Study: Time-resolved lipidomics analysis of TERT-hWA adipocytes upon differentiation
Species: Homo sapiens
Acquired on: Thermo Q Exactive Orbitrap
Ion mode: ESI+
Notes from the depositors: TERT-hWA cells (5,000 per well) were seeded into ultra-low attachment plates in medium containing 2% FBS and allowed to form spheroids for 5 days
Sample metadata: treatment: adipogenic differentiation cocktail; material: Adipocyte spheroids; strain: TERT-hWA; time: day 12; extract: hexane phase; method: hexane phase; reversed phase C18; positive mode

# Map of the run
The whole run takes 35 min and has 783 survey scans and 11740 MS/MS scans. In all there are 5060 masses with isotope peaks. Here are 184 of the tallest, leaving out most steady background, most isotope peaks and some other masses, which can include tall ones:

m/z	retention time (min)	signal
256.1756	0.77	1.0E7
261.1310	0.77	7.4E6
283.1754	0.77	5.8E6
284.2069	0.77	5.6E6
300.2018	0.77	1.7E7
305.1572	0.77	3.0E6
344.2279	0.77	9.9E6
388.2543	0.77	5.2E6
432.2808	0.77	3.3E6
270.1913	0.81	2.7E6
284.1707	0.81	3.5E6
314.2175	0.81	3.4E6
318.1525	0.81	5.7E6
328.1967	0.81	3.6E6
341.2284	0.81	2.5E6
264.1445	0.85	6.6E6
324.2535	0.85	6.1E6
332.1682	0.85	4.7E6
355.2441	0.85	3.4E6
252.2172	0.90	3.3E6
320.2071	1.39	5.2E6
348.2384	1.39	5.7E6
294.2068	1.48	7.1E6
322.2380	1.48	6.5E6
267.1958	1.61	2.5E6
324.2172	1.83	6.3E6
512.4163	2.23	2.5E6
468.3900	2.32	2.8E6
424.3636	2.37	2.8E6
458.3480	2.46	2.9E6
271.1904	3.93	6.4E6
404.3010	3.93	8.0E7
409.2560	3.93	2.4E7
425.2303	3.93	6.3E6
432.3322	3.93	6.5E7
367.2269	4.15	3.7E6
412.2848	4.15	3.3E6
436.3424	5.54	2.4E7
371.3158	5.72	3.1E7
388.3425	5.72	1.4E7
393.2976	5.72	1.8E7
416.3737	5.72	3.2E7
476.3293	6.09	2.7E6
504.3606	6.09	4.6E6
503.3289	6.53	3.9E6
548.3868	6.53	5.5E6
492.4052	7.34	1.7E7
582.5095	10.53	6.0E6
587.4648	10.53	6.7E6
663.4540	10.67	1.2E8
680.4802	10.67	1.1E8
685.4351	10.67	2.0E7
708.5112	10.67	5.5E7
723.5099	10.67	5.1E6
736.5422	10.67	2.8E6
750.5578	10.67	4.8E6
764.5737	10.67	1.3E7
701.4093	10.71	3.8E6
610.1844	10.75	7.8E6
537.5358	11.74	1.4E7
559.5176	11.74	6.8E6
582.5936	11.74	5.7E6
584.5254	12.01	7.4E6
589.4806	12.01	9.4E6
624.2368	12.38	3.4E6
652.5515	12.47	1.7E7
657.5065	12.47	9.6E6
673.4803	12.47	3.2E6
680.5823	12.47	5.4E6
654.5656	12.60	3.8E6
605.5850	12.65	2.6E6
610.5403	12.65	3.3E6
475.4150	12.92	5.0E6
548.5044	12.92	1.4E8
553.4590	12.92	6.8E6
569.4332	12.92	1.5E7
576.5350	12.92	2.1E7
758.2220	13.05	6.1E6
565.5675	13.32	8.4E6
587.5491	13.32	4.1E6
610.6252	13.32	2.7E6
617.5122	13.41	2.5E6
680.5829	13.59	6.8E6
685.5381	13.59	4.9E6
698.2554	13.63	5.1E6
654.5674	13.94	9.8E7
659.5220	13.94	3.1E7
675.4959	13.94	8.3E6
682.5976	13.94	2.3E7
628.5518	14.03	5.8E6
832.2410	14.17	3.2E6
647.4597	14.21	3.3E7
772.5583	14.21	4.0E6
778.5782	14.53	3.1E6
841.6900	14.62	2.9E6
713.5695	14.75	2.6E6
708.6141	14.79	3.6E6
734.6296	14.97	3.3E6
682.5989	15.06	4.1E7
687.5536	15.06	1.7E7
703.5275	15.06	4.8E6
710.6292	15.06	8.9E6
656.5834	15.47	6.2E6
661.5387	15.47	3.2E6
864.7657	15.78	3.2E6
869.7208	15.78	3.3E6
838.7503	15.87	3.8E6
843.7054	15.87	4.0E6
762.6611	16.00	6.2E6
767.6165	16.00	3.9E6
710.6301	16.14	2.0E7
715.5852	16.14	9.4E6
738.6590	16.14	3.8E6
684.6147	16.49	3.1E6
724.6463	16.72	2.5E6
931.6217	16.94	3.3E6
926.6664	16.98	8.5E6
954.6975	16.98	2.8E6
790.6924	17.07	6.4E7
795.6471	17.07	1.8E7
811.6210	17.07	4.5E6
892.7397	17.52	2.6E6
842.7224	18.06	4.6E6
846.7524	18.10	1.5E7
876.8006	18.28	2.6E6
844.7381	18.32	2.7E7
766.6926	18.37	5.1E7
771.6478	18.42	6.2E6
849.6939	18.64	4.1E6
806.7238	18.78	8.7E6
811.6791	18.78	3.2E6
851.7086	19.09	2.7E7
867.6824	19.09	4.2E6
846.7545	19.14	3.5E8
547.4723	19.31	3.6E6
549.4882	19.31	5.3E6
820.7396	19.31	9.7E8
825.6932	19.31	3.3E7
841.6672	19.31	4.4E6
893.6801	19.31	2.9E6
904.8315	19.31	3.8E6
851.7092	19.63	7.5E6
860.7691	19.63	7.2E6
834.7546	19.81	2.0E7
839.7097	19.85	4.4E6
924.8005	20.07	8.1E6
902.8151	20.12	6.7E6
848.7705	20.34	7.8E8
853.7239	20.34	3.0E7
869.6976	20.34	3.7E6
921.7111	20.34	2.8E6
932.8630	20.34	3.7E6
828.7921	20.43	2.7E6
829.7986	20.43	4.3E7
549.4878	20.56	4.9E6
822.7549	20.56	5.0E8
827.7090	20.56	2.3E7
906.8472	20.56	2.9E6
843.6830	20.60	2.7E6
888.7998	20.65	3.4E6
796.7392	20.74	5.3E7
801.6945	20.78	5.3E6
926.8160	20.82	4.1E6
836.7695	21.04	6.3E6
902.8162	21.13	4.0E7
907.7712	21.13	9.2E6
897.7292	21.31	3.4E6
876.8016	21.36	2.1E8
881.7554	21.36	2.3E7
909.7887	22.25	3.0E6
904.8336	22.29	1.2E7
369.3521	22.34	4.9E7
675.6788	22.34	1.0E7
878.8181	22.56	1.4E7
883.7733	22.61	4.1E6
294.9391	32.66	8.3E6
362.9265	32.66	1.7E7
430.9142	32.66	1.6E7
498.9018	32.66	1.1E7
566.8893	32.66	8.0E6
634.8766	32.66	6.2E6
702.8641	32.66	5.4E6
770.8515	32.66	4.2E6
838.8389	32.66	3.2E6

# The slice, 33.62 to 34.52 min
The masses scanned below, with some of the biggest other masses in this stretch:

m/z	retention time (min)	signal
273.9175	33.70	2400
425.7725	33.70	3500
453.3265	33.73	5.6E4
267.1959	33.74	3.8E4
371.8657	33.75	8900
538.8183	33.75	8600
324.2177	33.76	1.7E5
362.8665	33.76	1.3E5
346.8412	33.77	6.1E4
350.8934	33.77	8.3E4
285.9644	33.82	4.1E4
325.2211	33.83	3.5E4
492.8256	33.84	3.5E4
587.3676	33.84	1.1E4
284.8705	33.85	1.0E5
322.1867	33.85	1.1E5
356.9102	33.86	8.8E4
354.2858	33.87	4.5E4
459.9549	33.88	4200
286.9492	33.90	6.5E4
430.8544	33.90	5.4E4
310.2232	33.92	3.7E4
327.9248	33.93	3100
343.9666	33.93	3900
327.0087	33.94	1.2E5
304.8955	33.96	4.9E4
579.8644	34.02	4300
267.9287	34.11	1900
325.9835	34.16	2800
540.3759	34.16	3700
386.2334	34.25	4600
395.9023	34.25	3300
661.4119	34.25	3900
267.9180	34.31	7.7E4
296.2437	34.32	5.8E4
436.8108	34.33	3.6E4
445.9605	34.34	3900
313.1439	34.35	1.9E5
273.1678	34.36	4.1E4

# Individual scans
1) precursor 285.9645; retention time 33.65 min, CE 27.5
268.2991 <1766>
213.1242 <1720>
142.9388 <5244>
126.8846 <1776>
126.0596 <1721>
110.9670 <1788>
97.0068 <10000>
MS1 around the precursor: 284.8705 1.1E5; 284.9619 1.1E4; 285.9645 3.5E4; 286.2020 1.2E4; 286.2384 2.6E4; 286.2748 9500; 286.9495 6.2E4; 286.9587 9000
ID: Likely inorganic or metal-containing ion. A better scan would help confirm this. Estimated probability 0.78. The spectrum may be mixed.

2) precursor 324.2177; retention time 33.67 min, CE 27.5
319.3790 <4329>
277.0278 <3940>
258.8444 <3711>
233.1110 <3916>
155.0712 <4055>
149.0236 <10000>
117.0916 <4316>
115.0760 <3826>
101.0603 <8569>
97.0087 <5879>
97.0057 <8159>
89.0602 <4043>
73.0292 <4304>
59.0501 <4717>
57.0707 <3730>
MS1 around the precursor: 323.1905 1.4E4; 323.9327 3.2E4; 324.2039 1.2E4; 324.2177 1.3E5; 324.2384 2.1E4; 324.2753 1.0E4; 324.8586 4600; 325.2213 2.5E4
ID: Tentative composition C18H30NO4+. Estimated probability 0.55.
Annotated peaks:
- 57.0707 = C4H9+
- 59.0501 = C3H7O+
- 73.0292 = C3H5O2+
- 101.0603 = C5H9O2+
- 115.0760 = C6H11O2+
- 117.0916 = C6H13O2+
- 149.0236 = C8H5O3+
- 155.0712 = C8H11O3+ (C10H19NO lost)

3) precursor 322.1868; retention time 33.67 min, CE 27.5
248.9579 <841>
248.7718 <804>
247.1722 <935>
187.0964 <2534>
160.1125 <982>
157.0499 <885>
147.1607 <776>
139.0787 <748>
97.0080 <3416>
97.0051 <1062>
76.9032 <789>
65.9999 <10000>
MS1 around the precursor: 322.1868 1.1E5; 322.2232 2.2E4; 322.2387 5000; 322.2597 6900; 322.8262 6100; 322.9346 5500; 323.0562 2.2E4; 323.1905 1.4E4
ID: Low-mass fragments fit 147.1607 C6H19N4+. No formula scored well. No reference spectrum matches.

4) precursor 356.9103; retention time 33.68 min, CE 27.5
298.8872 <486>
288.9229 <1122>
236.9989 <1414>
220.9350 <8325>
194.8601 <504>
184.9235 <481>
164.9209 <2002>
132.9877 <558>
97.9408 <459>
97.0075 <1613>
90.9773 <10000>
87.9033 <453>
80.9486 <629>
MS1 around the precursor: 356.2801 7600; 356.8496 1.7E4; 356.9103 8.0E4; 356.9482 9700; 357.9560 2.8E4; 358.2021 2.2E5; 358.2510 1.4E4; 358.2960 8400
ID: Likely inorganic or metal-containing ion. Estimated probability 0.80.

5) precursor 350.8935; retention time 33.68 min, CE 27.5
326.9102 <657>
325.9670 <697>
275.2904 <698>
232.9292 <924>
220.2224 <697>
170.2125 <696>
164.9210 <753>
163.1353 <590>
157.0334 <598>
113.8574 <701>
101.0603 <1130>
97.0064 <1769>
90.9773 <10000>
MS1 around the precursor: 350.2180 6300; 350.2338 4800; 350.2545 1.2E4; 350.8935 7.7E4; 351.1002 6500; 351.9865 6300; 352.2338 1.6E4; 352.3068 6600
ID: Likely inorganic or metal-containing ion. Estimated probability 0.80.

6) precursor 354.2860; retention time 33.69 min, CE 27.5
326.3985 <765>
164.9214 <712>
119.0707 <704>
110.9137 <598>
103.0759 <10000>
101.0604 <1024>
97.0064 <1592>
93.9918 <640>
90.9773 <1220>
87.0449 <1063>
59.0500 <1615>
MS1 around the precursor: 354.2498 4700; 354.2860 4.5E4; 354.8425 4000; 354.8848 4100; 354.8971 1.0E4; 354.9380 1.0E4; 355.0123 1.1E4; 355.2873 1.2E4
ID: [M+NH4]+ of C17H36O6; best candidate, uncertain: CCCCOCCOCCOCOCCOCCOCCCC. Estimated probability 0.57.
Annotated peaks:
- 59.0500 = C3H7O+
- 87.0449 = C4H7O2+
- 101.0604 = C5H9O2+
- 103.0759 = C5H11O2+
- 119.0707 = C5H11O3+
Ranked candidates for C17H36O6 [M+NH4]+:
- CCCCOCCOCCOCOCCOCCOCCCC (57%)
- not listed (43%)

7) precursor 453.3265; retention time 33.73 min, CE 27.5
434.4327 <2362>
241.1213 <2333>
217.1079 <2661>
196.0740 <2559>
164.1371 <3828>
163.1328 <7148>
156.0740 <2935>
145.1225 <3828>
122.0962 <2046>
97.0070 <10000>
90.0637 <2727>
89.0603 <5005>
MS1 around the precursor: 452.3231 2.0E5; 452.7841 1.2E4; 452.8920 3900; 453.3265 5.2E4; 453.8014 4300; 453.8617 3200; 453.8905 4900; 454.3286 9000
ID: The ion is C22H46NO8+. The selected precursor is its M+1 isotope peak.

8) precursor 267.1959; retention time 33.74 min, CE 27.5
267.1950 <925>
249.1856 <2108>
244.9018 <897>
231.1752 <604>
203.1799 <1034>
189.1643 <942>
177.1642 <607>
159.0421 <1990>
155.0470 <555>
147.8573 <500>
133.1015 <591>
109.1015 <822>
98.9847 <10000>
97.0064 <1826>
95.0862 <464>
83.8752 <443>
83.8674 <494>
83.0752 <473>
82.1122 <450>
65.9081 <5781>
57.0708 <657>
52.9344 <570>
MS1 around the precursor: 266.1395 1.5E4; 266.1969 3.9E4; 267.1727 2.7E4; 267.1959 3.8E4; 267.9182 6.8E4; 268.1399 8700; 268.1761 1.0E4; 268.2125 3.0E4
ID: Tentative composition C16H27O3+. A better scan would help confirm this. Some main peaks are unassigned, so the spectrum may be mixed. The spectrum may be mixed.

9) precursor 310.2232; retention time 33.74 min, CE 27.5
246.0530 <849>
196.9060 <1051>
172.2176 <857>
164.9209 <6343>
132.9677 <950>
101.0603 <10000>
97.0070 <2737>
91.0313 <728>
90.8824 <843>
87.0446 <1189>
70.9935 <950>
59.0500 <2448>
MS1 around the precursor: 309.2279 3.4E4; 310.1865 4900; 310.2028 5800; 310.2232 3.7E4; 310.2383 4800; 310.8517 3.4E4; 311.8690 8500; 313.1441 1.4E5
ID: Low-mass fragments fit 101.0603 C5H9O2+, 87.0446 C4H7O2+, 59.0500 C3H7O+. No formula scored well. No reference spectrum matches.

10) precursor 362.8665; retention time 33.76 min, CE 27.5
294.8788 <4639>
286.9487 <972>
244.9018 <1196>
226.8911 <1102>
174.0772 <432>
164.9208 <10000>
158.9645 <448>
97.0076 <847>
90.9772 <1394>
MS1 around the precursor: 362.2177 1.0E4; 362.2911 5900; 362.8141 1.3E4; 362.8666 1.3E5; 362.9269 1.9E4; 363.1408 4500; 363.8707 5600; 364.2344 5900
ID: Likely inorganic or metal-containing ion. Estimated probability 0.80.

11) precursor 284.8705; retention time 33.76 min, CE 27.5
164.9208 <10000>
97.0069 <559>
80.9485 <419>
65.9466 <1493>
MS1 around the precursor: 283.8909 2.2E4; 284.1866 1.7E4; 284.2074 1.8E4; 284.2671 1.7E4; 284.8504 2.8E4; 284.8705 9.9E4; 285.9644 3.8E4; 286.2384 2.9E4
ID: Likely inorganic or metal-containing ion. Estimated probability 0.80.

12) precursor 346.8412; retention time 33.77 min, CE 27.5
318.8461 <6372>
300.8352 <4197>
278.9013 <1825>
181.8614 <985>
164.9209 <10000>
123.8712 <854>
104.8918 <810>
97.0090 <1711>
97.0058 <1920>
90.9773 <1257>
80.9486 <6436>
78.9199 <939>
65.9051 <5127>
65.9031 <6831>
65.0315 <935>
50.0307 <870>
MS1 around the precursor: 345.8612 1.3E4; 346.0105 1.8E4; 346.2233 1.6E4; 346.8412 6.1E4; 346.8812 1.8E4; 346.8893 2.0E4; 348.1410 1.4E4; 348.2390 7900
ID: Likely inorganic or metal-containing ion. Estimated probability 0.80.

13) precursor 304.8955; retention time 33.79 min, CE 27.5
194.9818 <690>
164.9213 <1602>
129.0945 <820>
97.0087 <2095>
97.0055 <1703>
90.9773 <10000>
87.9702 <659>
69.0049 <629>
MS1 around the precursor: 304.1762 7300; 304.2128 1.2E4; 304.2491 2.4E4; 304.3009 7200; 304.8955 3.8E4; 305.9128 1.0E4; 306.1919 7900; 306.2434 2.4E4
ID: Likely inorganic or metal-containing ion. A better scan would help confirm this. Estimated probability 0.78.

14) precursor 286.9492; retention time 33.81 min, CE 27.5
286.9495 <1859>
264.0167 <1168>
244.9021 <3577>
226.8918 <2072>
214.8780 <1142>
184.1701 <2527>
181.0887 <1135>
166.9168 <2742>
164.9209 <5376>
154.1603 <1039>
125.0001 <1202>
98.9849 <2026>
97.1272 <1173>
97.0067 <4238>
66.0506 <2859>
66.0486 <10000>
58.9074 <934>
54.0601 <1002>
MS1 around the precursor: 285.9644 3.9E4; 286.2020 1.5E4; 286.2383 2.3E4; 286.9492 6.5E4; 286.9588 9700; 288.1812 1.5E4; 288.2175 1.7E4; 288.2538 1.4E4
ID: Likely inorganic or metal-containing ion. A better scan would help confirm this. Estimated probability 0.78.

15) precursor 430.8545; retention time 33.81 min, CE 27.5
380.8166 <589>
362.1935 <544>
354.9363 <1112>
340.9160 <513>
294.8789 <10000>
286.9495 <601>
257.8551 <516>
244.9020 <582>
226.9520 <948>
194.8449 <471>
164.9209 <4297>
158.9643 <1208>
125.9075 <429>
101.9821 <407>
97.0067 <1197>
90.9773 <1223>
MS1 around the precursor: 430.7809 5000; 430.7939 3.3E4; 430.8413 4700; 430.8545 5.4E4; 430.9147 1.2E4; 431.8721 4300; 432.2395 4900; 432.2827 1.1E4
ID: Likely inorganic or metal-containing ion. Estimated probability 0.80. The spectrum may be mixed.

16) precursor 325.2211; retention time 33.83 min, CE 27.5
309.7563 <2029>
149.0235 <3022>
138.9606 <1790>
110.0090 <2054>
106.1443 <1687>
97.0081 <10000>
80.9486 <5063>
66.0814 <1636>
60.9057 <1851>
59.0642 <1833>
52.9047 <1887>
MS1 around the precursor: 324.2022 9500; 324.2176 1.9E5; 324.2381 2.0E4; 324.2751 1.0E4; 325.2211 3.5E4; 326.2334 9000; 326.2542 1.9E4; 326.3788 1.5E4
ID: Tentative composition C18H30NO4+. The selected precursor is its M+1 isotope peak.

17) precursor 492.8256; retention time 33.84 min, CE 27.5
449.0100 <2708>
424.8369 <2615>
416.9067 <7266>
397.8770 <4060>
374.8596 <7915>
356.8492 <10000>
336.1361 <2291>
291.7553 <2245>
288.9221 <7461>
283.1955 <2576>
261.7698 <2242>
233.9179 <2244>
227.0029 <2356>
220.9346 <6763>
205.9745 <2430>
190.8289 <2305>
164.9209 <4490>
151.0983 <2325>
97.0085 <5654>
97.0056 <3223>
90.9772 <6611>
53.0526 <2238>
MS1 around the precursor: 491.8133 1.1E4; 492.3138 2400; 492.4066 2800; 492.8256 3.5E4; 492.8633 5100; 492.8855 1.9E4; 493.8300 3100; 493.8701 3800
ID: Likely inorganic or metal-containing ion. Estimated probability 0.80.

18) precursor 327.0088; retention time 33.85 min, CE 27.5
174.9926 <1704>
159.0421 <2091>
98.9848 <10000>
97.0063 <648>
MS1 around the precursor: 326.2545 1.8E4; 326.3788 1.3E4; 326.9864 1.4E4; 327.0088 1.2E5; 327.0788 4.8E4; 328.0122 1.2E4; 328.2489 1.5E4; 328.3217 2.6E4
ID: Tentative composition C9H19Cl3O4P+.

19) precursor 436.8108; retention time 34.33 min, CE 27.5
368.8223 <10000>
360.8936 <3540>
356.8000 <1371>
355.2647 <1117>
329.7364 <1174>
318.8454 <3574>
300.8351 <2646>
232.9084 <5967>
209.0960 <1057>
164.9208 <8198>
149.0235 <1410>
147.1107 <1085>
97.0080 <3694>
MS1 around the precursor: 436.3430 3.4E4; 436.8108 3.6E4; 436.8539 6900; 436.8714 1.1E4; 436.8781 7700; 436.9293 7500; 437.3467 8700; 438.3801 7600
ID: Likely inorganic or metal-containing ion. Estimated probability 0.80. The spectrum may be mixed.

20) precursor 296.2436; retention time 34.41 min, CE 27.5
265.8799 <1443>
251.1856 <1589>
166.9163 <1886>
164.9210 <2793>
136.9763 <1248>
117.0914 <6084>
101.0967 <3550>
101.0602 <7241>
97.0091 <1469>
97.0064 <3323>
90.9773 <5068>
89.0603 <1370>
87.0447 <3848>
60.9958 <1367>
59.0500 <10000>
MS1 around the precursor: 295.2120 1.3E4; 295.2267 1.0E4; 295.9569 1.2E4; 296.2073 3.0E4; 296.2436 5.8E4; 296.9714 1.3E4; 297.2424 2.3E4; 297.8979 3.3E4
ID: Tentative composition C14H34NO5+. This spectrum alone may not be enough to confirm it. Estimated probability 0.82. The spectrum may be mixed.
Annotated peaks:
- 59.0500 = C3H7O+
- 87.0447 = C4H7O2+
- 89.0603 = C4H9O2+
- 101.0602 = C5H9O2+
- 101.0967 = C6H13O+
- 117.0914 = C6H13O2+
- 251.1856 = C12H27O5+ (C2H7N lost)
Ranked candidates for C14H30O5 [M+NH4]+:
- 1-[2-[2-[2-(2-ethoxyethoxy)ethoxy]ethoxy]ethoxy]butane, CCCCOCCOCCOCCOCCOCC (35%)
- not listed (65%)

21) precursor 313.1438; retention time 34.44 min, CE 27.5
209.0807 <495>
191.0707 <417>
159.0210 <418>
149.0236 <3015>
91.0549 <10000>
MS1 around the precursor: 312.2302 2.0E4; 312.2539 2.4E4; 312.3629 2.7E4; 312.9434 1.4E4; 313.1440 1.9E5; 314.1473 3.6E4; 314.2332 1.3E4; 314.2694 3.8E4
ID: Likely Benzyl butyl phthalate, CCCCOC(=O)c1ccccc1C(=O)OCc1ccccc1 or a close isomer (C19H20O4, [M+H]+). Estimated probability 0.83. Class: Benzene and substituted derivatives.
Annotated peaks:
- 91.0549 = C7H7+
- 149.0236 = C8H5O3+ (C11H16O lost)
- 191.0707 = C11H11O3+ (C8H10O lost)

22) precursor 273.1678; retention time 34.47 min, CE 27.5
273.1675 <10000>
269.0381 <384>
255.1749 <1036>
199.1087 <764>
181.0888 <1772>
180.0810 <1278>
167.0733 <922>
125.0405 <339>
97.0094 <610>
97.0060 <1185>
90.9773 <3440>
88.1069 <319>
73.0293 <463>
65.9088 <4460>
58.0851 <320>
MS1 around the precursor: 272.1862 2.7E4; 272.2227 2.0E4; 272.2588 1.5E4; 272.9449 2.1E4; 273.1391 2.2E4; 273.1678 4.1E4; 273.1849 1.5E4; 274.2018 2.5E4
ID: The ion is C12H26NaO5+. This ion alone may not settle the call. The spectrum may be mixed.

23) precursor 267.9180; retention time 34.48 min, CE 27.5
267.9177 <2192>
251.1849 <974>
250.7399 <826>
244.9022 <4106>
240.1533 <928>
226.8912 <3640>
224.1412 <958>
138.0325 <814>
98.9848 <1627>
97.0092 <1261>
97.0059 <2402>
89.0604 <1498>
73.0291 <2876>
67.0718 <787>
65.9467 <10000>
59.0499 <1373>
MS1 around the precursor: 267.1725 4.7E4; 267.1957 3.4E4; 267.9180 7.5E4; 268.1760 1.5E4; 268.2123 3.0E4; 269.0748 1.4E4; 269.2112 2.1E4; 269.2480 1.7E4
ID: Likely inorganic or metal-containing ion. A better scan would help confirm this. Estimated probability 0.78. The spectrum may be mixed.

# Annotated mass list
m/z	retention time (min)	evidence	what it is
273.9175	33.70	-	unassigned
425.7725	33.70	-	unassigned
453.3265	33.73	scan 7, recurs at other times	perhaps an isotope peak of C22H46NO8+ (perhaps background, or a peak's tail)
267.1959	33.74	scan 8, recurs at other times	tentatively C16H27O3+ (the spectrum may be mixed) (perhaps background, or a peak's tail)
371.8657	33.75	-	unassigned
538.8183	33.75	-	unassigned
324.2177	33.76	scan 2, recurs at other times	tentatively C18H30NO4+ (perhaps background, or a peak's tail)
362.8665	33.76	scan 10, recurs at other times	probably an inorganic or metal-containing ion (perhaps background, or a peak's tail)
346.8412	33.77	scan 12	probably an inorganic or metal-containing ion
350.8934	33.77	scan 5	probably an inorganic or metal-containing ion
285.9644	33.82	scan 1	probably an inorganic or metal-containing ion
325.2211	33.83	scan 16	perhaps an isotope peak of C18H30NO4+
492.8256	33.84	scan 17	probably an inorganic or metal-containing ion
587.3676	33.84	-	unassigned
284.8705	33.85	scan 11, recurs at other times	probably an inorganic or metal-containing ion (perhaps background, or a peak's tail)
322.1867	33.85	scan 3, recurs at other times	unassigned (perhaps background, or a peak's tail)
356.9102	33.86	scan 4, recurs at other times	probably an inorganic or metal-containing ion (perhaps background, or a peak's tail)
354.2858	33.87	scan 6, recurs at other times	tentatively CCCCOCCOCCOCOCCOCCOCCCC, C17H36O6 [M+NH4]+, usually a lab contaminant (perhaps background, or a peak's tail)
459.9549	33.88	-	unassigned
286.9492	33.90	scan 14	probably an inorganic or metal-containing ion
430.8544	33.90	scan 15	probably an inorganic or metal-containing ion
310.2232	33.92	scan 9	unassigned
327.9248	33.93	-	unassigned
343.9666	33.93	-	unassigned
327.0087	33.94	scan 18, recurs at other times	tentatively C9H19Cl3O4P+ (perhaps background, or a peak's tail)
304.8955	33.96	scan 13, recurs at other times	probably an inorganic or metal-containing ion (perhaps background, or a peak's tail)
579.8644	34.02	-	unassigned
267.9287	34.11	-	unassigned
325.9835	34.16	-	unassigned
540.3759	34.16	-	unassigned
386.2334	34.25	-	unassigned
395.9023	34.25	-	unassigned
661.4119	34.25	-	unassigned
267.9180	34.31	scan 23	probably an inorganic or metal-containing ion
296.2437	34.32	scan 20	tentatively C14H34NO5+ (the spectrum may be mixed)
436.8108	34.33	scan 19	probably an inorganic or metal-containing ion
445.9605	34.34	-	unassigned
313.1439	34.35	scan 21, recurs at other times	likely Benzyl butyl phthalate or an isomer, C19H20O4 [M+H]+, usually a lab contaminant (perhaps background, or a peak's tail)
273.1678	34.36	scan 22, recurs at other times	probably C12H26NaO5+ (the spectrum may be mixed) (perhaps background, or a peak's tail)